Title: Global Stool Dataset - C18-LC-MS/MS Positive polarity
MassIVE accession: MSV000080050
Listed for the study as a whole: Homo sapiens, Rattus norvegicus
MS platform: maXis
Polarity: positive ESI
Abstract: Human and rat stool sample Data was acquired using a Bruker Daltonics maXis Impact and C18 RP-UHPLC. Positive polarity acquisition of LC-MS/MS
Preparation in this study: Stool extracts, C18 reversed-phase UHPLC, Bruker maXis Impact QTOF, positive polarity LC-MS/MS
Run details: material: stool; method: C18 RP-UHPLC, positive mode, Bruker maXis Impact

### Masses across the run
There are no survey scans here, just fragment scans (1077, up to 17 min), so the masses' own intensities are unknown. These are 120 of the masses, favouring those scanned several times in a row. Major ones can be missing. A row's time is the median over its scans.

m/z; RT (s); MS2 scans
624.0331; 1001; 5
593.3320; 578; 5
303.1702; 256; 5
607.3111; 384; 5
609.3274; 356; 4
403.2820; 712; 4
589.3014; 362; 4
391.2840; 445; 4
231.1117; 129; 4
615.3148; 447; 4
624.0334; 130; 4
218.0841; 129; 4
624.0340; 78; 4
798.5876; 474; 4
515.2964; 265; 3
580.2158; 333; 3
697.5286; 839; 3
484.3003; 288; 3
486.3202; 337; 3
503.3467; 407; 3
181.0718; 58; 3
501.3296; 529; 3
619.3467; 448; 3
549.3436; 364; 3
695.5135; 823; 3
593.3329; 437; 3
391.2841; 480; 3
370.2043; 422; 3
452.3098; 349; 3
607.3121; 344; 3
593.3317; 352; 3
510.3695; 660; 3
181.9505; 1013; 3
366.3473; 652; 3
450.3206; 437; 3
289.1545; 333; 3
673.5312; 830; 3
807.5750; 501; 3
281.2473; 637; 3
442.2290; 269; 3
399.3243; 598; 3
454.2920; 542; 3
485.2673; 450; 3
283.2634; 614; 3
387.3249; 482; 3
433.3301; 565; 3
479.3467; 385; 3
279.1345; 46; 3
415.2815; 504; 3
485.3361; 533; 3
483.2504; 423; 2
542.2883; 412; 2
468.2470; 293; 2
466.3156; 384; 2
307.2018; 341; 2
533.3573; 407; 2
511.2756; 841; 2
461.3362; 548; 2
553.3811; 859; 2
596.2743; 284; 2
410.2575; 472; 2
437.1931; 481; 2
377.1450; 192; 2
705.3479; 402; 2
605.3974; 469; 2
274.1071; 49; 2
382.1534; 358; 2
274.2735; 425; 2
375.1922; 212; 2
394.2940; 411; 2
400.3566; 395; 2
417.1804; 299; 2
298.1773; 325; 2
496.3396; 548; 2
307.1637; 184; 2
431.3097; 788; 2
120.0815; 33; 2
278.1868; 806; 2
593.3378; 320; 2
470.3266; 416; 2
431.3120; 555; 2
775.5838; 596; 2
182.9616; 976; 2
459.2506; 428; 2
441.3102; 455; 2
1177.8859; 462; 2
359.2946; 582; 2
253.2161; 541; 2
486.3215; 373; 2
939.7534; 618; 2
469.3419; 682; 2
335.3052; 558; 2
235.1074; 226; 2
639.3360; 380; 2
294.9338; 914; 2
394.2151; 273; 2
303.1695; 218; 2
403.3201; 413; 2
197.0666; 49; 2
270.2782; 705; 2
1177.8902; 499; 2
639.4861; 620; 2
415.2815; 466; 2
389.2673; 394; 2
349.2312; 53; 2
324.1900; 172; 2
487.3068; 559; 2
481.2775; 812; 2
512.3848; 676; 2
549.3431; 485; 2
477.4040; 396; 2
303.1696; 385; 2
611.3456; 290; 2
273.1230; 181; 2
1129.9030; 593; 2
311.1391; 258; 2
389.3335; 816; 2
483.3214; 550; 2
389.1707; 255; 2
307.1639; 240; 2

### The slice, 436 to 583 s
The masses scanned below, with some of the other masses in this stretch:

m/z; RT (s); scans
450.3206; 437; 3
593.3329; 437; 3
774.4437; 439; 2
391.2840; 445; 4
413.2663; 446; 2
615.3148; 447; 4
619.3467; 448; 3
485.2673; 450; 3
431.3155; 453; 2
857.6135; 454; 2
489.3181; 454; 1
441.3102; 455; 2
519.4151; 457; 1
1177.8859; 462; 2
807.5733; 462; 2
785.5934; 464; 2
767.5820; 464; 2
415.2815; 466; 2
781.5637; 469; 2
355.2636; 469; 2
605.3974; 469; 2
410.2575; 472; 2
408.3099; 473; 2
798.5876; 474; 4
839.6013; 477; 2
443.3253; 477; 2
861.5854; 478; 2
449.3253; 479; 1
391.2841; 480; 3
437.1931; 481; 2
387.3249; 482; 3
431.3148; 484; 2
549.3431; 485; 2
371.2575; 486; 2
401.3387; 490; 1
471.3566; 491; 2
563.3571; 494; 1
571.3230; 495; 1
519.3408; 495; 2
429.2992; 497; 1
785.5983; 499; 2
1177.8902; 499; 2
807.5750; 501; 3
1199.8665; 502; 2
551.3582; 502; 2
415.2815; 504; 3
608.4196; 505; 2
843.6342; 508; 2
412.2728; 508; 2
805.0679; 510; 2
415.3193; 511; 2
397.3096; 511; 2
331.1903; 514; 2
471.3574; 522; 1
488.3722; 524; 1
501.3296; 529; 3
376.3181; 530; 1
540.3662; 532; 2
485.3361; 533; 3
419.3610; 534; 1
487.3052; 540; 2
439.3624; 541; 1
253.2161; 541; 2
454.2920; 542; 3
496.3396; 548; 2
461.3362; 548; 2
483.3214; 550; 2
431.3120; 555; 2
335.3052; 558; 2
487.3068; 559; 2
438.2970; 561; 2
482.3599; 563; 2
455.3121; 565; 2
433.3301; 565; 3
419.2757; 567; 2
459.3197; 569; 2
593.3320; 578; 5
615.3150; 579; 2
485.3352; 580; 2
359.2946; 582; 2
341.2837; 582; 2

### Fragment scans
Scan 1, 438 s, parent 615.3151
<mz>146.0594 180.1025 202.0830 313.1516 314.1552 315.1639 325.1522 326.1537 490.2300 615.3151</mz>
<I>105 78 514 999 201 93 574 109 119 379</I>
[M+Na]+ of C33H44N4O6; best candidate, uncertain: Urobilinogen, CCC1=C(C)C(Cc2[nH]c(Cc3[nH]c(CC4NC(=O)C(C)=C4CC)c(C)c3CCC(=O)O)c(CCC(=O)O)c2C)NC1=O.
Candidates for C33H44N4O6 [M+Na]+, with the chance of each:
  Urobilinogen, CCC1=C(C)C(Cc2[nH]c(Cc3[nH]c(CC4NC(=O)C(C)=C4CC)c(C)c3CCC(=O)O)c(CCC(=O)O)c2C)NC1=O (0.70)
  CCC1=C(C)C(Cc2[nH]c(Cc3[nH]c(CC4NC(=O)C(CC)=C4C)c(C)c3CCC(=O)O)c(CCC(=O)O)c2C)NC1=O (0.08)
  something else (0.22)
Peak formulas, by exact mass:
  615.3151: C33H44N4NaO6+ precursor
  202.0830: C10H13NNaO2+
  180.1025: C10H14NO2+
  146.0594: C9H8NO+

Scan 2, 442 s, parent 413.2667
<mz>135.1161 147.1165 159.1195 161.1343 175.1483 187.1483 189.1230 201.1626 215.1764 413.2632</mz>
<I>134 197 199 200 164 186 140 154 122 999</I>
Composition C24H38NaO4+; not identified further. This scan alone may not settle the call.

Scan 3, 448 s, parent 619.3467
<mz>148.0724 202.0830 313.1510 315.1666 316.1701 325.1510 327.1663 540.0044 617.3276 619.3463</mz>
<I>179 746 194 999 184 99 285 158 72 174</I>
[M+Na]+ of C33H48N4O6; best candidate, uncertain: Stercobilinogen, CCC1C(=O)NC(Cc2[nH]c(Cc3[nH]c(CC4NC(=O)C(C)C4CC)c(C)c3CCC(=O)O)c(CCC(=O)O)c2C)C1C.
Candidates for C33H48N4O6 [M+Na]+, with the chance of each:
  Stercobilinogen, CCC1C(=O)NC(Cc2[nH]c(Cc3[nH]c(CC4NC(=O)C(C)C4CC)c(C)c3CCC(=O)O)c(CCC(=O)O)c2C)C1C (0.67)
  something else (0.33)
Peak formulas, by exact mass:
  619.3463: C33H48N4NaO6+ precursor
  202.0830: C10H13NNaO2+
  148.0724: C7H11NNaO+

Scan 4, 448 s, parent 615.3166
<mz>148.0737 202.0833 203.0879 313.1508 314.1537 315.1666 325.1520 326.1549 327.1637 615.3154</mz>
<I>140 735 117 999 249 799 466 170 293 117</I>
[M+Na]+ of C33H44N4O6; best candidate, uncertain: Urobilinogen, CCC1=C(C)C(Cc2[nH]c(Cc3[nH]c(CC4NC(=O)C(C)=C4CC)c(C)c3CCC(=O)O)c(CCC(=O)O)c2C)NC1=O. Class: Tetrapyrroles and derivatives.
Candidates for C33H44N4O6 [M+Na]+, with the chance of each:
  Urobilinogen, CCC1=C(C)C(Cc2[nH]c(Cc3[nH]c(CC4NC(=O)C(C)=C4CC)c(C)c3CCC(=O)O)c(CCC(=O)O)c2C)NC1=O (0.55)
  CCC1=C(C)C(Cc2[nH]c(Cc3[nH]c(CC4NC(=O)C(CC)=C4C)c(C)c3CCC(=O)O)c(CCC(=O)O)c2C)NC1=O (0.16)
  something else (0.29)
Peak formulas, by exact mass:
  615.3154: C33H44N4NaO6+ precursor
  202.0833: C10H13NNaO2+

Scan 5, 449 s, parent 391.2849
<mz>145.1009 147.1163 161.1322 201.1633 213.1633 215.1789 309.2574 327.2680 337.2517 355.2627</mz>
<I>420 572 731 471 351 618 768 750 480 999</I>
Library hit: 12-Ketolithocholic acid; C24H38O4; [M+H]+; CC(CCC(=O)O)C1CCC2C3CCC4CC(O)CCC4(C)C3CC(=O)C12C.
Peak formulas, by exact mass:
  355.2627: C24H35O2+
  337.2517: C24H33O+
  327.2680: C23H35O+
  309.2574: C23H33+
  215.1789: C16H23+
  213.1633: C16H21+
  201.1633: C15H21+
  161.1322: C12H17+
  147.1163: C11H15+
  145.1009: C11H13+

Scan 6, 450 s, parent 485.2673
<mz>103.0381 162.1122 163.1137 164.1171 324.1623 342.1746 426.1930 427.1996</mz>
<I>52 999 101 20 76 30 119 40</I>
Mass differences fit C3H9N to 426.1930. By mass alone: 162.1122 C7H16NO3+, 103.0381 C4H7O3+. Candidate ion formulas, none certain: C24H41N2O6S+ 0.11. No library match.

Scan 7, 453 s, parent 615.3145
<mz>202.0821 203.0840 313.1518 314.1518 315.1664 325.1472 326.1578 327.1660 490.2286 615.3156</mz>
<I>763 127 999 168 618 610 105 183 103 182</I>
[M+Na]+ of C33H44N4O6; best candidate, uncertain: Urobilinogen, CCC1=C(C)C(Cc2[nH]c(Cc3[nH]c(CC4NC(=O)C(C)=C4CC)c(C)c3CCC(=O)O)c(CCC(=O)O)c2C)NC1=O.
Candidates for C33H44N4O6 [M+Na]+, with the chance of each:
  Urobilinogen, CCC1=C(C)C(Cc2[nH]c(Cc3[nH]c(CC4NC(=O)C(C)=C4CC)c(C)c3CCC(=O)O)c(CCC(=O)O)c2C)NC1=O (0.53)
  CCC1=C(C)C(Cc2[nH]c(Cc3[nH]c(CC4NC(=O)C(CC)=C4C)c(C)c3CCC(=O)O)c(CCC(=O)O)c2C)NC1=O (0.16)
  something else (0.31)
Peak formulas, by exact mass:
  615.3156: C33H44N4NaO6+ precursor
  490.2286: C26H33N3NaO5+
  325.1472: C12H22N4NaO5+

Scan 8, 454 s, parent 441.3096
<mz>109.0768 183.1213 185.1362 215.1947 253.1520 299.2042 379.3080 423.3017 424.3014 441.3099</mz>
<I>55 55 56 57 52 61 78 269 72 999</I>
Formula: undetermined. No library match.

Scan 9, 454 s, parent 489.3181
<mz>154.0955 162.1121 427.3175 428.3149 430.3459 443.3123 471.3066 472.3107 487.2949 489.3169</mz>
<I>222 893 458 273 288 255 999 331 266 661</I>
Ion formula probably C27H46NaO6+.

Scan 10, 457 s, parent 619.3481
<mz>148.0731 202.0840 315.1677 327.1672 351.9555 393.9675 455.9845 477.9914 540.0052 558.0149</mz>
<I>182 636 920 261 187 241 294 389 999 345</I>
Ion formula probably C33H48N4NaO6+. This scan alone may not settle the call. Much of the strong signal is not assigned to this ion.

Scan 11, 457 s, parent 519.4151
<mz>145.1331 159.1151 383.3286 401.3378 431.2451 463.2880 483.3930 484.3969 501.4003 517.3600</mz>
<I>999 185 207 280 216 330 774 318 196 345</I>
Likely formula C31H54N2O4 ([M+H]+, ion C31H55N2O4+).
Candidates for C31H54N2O4 [M+H]+, with the chance of each:
  CC(=O)NCCCCCNC(=O)CCC(C)C1CCC2C3CCC4CC(O)CCC4(C)C3CC(O)C12C (in silico) (0.11)
  something else (0.89)
Peak formulas, by exact mass:
  501.4003: C31H53N2O3+
  483.3930: C31H51N2O2+
  383.3286: C27H43O+
  145.1331: C7H17N2O+

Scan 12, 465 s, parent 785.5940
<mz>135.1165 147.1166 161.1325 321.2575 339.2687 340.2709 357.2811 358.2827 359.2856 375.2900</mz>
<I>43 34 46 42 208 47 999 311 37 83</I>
Composition C48H81O8+; not identified further.

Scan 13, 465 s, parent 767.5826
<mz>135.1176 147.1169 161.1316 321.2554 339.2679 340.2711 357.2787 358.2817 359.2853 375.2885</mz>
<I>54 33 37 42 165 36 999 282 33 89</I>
Likely formula C48H78O7 ([M+H]+, ion C48H79O7+).
Candidates for C48H78O7 [M+H]+, with the chance of each:
  CC(CCC(=O)OC1CCC2(C)C(C1)CC(O)C1C2CCC2(C)C(C(C)CCC(=O)O)CCC12)C1CCC2C3C(O)CC4CC(O)CCC4(C)C3CCC12C (0.12)
  CC(CCC(=O)OC1CCC2(C)C(CCC3C2CC(O)C2(C)C(C(C)CCC(=O)O)CCC32)C1)C1CCC2C3CCC4CC(O)CCC4(C)C3CC(O)C12C (0.08)
  CC(CCC(=O)O)C1CCC2C3C(O)CC4CC(OC(=O)CCC(C)C5CCC6C7CCC8CC(O)CCC8(C)C7CC(O)C56C)CCC4(C)C3CCC12C (0.03)
  CC(CCC(=O)OC1CCC2(C)C(C1)CC(O)C1C2CCC2(C)C(C(C)CCC(=O)O)CCC12)C1CCC2C3CC(O)C4CC(O)CCC4(C)C3CCC12C (0.03)
  CC(CCC(=O)OC1CC2CC(O)CCC2(C)C2CCC3(C)C(C(C)CCC(=O)O)CCC3C12)C1CCC2C3C(O)CC4CC(O)CCC4(C)C3CCC12C (0.03)
  something else (0.71)
Peak formulas, by exact mass:
  375.2885: C24H39O3+
  357.2787: C24H37O2+
  339.2679: C24H35O+
  321.2554: C24H33+

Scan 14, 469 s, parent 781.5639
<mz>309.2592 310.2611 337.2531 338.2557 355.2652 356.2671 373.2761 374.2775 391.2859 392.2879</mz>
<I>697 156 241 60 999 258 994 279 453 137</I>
Composition C48H77O8+; not identified further. This scan alone may not settle the call.

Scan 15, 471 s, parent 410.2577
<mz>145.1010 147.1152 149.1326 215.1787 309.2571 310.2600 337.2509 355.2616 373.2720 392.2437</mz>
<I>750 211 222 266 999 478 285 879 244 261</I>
By mass alone: 149.1326 C11H17+, 145.1010 C11H13+. Formula: undetermined. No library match.

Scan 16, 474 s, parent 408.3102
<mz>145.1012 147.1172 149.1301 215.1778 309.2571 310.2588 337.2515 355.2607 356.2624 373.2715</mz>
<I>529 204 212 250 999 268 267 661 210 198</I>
[M+NH4]+ of C24H38O4; best candidate, uncertain: 12-Ketolithocholic acid, CC(CCC(=O)O)C1CCC2C3CCC4CC(O)CCC4(C)C3CC(=O)C12C.
Candidates for C24H38O4 [M+NH4]+, with the chance of each:
  12-Ketolithocholic acid, CC(CCC(=O)O)C1CCC2C3CCC4CC(O)CCC4(C)C3CC(=O)C12C (0.55)
  7beta-Hydroxy-12-oxo-5beta-cholan-24-oic Acid, CC(CCC(=O)O)C1CCC2C3C(O)CC4CCCCC4(C)C3CC(=O)C12C (0.07)
  3a,7k-chenodeoxy-cholic-acid, CC(CCC(=O)O)C1CCC2C3C(=O)CC4CC(O)CCC4(C)C3CCC12C (0.06)
  something else (0.32)
Peak formulas, by exact mass:
  373.2715: C24H37O3+
  355.2607: C24H35O2+
  337.2515: C24H33O+
  309.2571: C23H33+
  215.1778: C16H23+
  147.1172: C11H15+
  145.1012: C11H13+

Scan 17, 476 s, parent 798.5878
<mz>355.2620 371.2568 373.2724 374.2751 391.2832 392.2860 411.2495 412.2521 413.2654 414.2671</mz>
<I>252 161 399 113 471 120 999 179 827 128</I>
Appears at about the same time as scan 16, and together they fit one molecule, C24H38O4, as [M+NH4]+ there and [2M+NH4]+ here. That would make the ion C48H80NO8+.
Peak formulas, by exact mass:
  413.2654: C26H37O4+
  411.2495: C26H35O4+
  391.2832: C24H39O4+
  373.2724: C24H37O3+
  371.2568: C24H35O3+
  355.2620: C24H35O2+

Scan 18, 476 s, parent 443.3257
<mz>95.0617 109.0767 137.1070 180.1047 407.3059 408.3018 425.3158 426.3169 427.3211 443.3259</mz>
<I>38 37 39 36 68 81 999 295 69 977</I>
Likely formula C27H42N2O3 ([M+H]+, ion C27H43N2O3+).
Peak formulas, by exact mass:
  443.3259: C27H43N2O3+ precursor
  425.3158: C27H41N2O2+
  407.3059: C27H39N2O+

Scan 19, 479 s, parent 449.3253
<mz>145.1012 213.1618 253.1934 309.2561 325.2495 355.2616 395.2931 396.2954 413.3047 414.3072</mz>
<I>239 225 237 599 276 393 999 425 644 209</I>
Ion formula probably C27H45O5+. Another ion of the same compound would help confirm this.

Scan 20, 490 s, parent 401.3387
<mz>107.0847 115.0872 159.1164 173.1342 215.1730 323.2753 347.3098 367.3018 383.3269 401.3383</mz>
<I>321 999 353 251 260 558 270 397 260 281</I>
Ion formula probably C27H45O2+. This scan alone may not settle the call. Much of the strong signal is not assigned to this ion.

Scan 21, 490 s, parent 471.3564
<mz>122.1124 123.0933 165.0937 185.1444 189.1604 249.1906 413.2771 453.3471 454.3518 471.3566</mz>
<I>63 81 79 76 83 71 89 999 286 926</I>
Ion formula probably C29H47N2O3+.
Peak formulas, by exact mass:
  471.3566: C29H47N2O3+ precursor
  453.3471: C29H45N2O2+
  413.2771: C25H37N2O3+

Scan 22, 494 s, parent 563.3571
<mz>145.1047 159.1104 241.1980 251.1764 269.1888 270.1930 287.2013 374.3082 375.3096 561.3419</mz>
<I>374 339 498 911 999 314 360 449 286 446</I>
Ion formula probably C32H51O8+. This scan alone may not settle the call. Much of the strong signal is not assigned to this ion.

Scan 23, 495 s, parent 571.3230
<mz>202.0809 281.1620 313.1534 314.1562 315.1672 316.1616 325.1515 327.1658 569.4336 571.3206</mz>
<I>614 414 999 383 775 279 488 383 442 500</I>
Formula: undetermined. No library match.

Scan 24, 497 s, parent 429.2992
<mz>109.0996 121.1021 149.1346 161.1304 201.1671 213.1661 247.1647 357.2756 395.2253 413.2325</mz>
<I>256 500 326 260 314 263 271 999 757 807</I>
Ion formula probably C27H41O4+. This scan alone may not settle the call. Much of the strong signal is not assigned to this ion.

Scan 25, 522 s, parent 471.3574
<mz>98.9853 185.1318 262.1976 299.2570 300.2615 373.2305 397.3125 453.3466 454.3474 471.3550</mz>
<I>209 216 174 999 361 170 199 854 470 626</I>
Ion formula probably C29H47N2O3+.

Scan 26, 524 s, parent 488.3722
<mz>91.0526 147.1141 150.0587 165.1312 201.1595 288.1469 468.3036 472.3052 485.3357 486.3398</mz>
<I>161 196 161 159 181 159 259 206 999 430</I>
Ion formula probably C30H50NO4+. Much of the strong signal is not assigned to this ion.

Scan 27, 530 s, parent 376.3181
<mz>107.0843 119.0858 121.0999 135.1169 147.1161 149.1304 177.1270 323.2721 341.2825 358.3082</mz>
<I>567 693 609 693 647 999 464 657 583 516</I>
Composition C24H42NO2+; not identified further.
Peak formulas, by exact mass:
  358.3082: C24H40NO+
  341.2825: C24H37O+
  323.2721: C24H35+
  177.1270: C12H17O+
  147.1161: C11H15+
  135.1169: C10H15+
  121.0999: C9H13+
  119.0858: C9H11+
  107.0843: C8H11+

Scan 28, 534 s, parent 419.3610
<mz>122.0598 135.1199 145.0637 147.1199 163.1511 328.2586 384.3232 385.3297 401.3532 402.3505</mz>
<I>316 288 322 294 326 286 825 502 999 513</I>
Mass differences fit H2O + NH3 to 384.3232. Formula: undetermined. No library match.

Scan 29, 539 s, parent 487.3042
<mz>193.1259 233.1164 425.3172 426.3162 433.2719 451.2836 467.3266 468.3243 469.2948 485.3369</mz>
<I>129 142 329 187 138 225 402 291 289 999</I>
Ion formula probably C29H43O6+. Much of the strong signal is not assigned to this ion.

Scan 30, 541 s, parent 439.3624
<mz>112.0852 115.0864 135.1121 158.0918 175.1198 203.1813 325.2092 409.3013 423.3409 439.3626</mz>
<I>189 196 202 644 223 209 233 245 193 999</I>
Composition C24H47N4O3+; not identified further. This scan alone may not settle the call.

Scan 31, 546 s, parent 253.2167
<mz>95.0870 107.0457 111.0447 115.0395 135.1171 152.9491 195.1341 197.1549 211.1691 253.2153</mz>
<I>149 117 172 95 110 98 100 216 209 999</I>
Ion formula probably C16H29O2+.

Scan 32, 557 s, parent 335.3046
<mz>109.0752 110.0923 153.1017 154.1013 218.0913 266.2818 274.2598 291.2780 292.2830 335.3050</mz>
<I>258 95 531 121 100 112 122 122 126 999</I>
By mass alone: 109.0752 C6H9N2+. Candidate ion formulas, none certain: C21H39N2O+ 0.14. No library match.

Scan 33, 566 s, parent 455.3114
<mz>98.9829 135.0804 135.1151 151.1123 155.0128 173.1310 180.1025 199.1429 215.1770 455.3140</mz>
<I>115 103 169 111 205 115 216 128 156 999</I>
Composition C27H44NaO4+; not identified further. Another ion of the same compound would help confirm this.

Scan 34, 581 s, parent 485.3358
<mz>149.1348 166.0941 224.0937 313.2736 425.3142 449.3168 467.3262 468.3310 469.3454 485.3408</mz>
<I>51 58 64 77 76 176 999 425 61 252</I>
Likely formula C29H44N2O4 ([M+H]+, ion C29H45N2O4+).
Candidates for C29H44N2O4 [M+H]+, with the chance of each:
  CC(CCC(=O)Nc1ncccc1O)C1CCC2C3C(O)CC4CC(O)CCC4(C)C3CCC12C (in silico) (0.07)
  CC(CCC(=O)Nc1ncccc1O)C1CCC2C3CCC4CC(O)CCC4(C)C3CC(O)C12C (in silico) (0.05)
  CC(CCC(=O)Nc1ccncc1)C1CCC2C3C(O)C(O)C4CC(O)CCC4(C)C3CCC12C (in silico) (0.03)
  something else (0.85)
Peak formulas, by exact mass:
  485.3408: C29H45N2O4+ precursor
  467.3262: C29H43N2O3+
  449.3168: C29H41N2O2+
  425.3142: C27H41N2O2+
  313.2736: C19H37O3+

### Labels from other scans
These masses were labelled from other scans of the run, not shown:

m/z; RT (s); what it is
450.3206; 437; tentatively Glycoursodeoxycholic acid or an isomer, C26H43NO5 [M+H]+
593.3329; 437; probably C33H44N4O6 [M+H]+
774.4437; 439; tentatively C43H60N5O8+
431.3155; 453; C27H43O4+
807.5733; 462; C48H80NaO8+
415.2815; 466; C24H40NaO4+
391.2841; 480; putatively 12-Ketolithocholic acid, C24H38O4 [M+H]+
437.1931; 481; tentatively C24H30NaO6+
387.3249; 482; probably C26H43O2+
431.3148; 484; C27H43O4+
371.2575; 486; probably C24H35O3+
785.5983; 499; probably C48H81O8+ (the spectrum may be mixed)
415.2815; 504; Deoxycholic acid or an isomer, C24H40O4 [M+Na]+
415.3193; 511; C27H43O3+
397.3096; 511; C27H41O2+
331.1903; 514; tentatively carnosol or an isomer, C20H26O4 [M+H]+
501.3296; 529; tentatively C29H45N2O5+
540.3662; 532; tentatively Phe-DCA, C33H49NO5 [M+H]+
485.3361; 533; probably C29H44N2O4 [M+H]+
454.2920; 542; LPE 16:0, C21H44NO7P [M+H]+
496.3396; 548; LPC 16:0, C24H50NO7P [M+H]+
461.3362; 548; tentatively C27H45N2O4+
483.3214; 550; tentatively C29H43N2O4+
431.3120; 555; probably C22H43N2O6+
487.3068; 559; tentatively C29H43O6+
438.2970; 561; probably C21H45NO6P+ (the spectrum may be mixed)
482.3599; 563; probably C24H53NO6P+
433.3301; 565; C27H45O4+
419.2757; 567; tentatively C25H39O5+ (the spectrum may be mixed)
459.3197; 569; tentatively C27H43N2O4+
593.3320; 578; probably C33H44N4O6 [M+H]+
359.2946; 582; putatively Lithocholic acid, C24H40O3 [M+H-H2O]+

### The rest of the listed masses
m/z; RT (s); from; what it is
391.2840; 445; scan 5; putatively 12-Ketolithocholic acid, C24H38O4 [M+H]+
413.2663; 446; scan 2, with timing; probably [M+Na]+ of the molecule that gives 391.2840 (putatively 12-Ketolithocholic acid)
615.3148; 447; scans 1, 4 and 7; tentatively Urobilinogen, C33H44N4O6 [M+Na]+
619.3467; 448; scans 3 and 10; tentatively Stercobilinogen, C33H48N4O6 [M+Na]+
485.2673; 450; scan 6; not assigned
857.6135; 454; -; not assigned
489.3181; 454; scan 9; tentatively C27H46NaO6+
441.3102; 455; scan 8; not assigned
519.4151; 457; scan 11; probably C31H54N2O4 [M+H]+
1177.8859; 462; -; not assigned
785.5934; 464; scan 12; probably C48H81O8+
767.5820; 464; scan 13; probably C48H78O7 [M+H]+
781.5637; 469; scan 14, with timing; probably [2M+H]+ of the molecule that gives 408.3099 (tentatively 12-Ketolithocholic acid)
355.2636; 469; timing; probably [M+H-2H2O]+ of the molecule that gives 408.3099 (tentatively 12-Ketolithocholic acid)
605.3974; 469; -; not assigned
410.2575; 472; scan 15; not assigned
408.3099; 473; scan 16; tentatively 12-Ketolithocholic acid, C24H38O4 [M+NH4]+
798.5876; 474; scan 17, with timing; probably [2M+NH4]+ of the molecule that gives 408.3099 (tentatively 12-Ketolithocholic acid)
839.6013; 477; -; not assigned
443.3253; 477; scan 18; probably C27H42N2O3 [M+H]+
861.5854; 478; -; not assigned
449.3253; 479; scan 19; tentatively C27H45O5+
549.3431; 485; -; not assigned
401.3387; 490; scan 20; tentatively C27H45O2+ (the spectrum may be mixed)
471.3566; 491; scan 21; tentatively C29H47N2O3+
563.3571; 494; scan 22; tentatively C32H51O8+ (the spectrum may be mixed)
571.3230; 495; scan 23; not assigned
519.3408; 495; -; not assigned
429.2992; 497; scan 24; tentatively C27H41O4+ (the spectrum may be mixed)
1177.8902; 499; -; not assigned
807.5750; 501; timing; probably [2M+Na]+ of the molecule that gives 415.2815 (Deoxycholic acid or an isomer)
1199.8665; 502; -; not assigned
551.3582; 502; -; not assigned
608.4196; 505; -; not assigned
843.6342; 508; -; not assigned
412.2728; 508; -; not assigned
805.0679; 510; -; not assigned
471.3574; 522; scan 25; tentatively C29H47N2O3+
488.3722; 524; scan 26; tentatively C30H50NO4+ (the spectrum may be mixed)
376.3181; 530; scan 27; C24H42NO2+
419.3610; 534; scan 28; not assigned
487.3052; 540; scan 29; tentatively C29H43O6+ (the spectrum may be mixed)
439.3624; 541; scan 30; probably C24H47N4O3+
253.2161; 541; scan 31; tentatively C16H29O2+
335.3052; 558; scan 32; not assigned
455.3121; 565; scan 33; probably C27H44NaO4+
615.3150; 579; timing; probably [M+Na]+ of the molecule that gives 593.3320 (C33H44N4O6)
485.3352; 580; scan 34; probably C29H44N2O4 [M+H]+
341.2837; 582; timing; probably [M+H-2H2O]+ of the molecule that gives 359.2946 (putatively Lithocholic acid)

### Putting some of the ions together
- At 445 s, 2 masses probably come from one molecule, putatively 12-Ketolithocholic acid (C24H38O4): 391.2840 [M+H]+ and 413.2663 [M+Na]+.
- At 473 s, 4 masses probably come from one molecule, tentatively 12-Ketolithocholic acid (C24H38O4): 408.3099 [M+NH4]+, 355.2636 [M+H-2H2O]+, 781.5637 [2M+H]+ and 798.5876 [2M+NH4]+.
- At 504 s, 2 masses probably come from one molecule, Deoxycholic acid or an isomer (C24H40O4): 415.2815 [M+Na]+ and 807.5750 [2M+Na]+.
- At 578 s, 2 masses probably come from one molecule, C33H44N4O6: 593.3320 [M+H]+ and 615.3150 [M+Na]+.
- At 582 s, 2 masses probably come from one molecule, putatively Lithocholic acid (C24H40O3): 359.2946 [M+H-H2O]+ and 341.2837 [M+H-2H2O]+.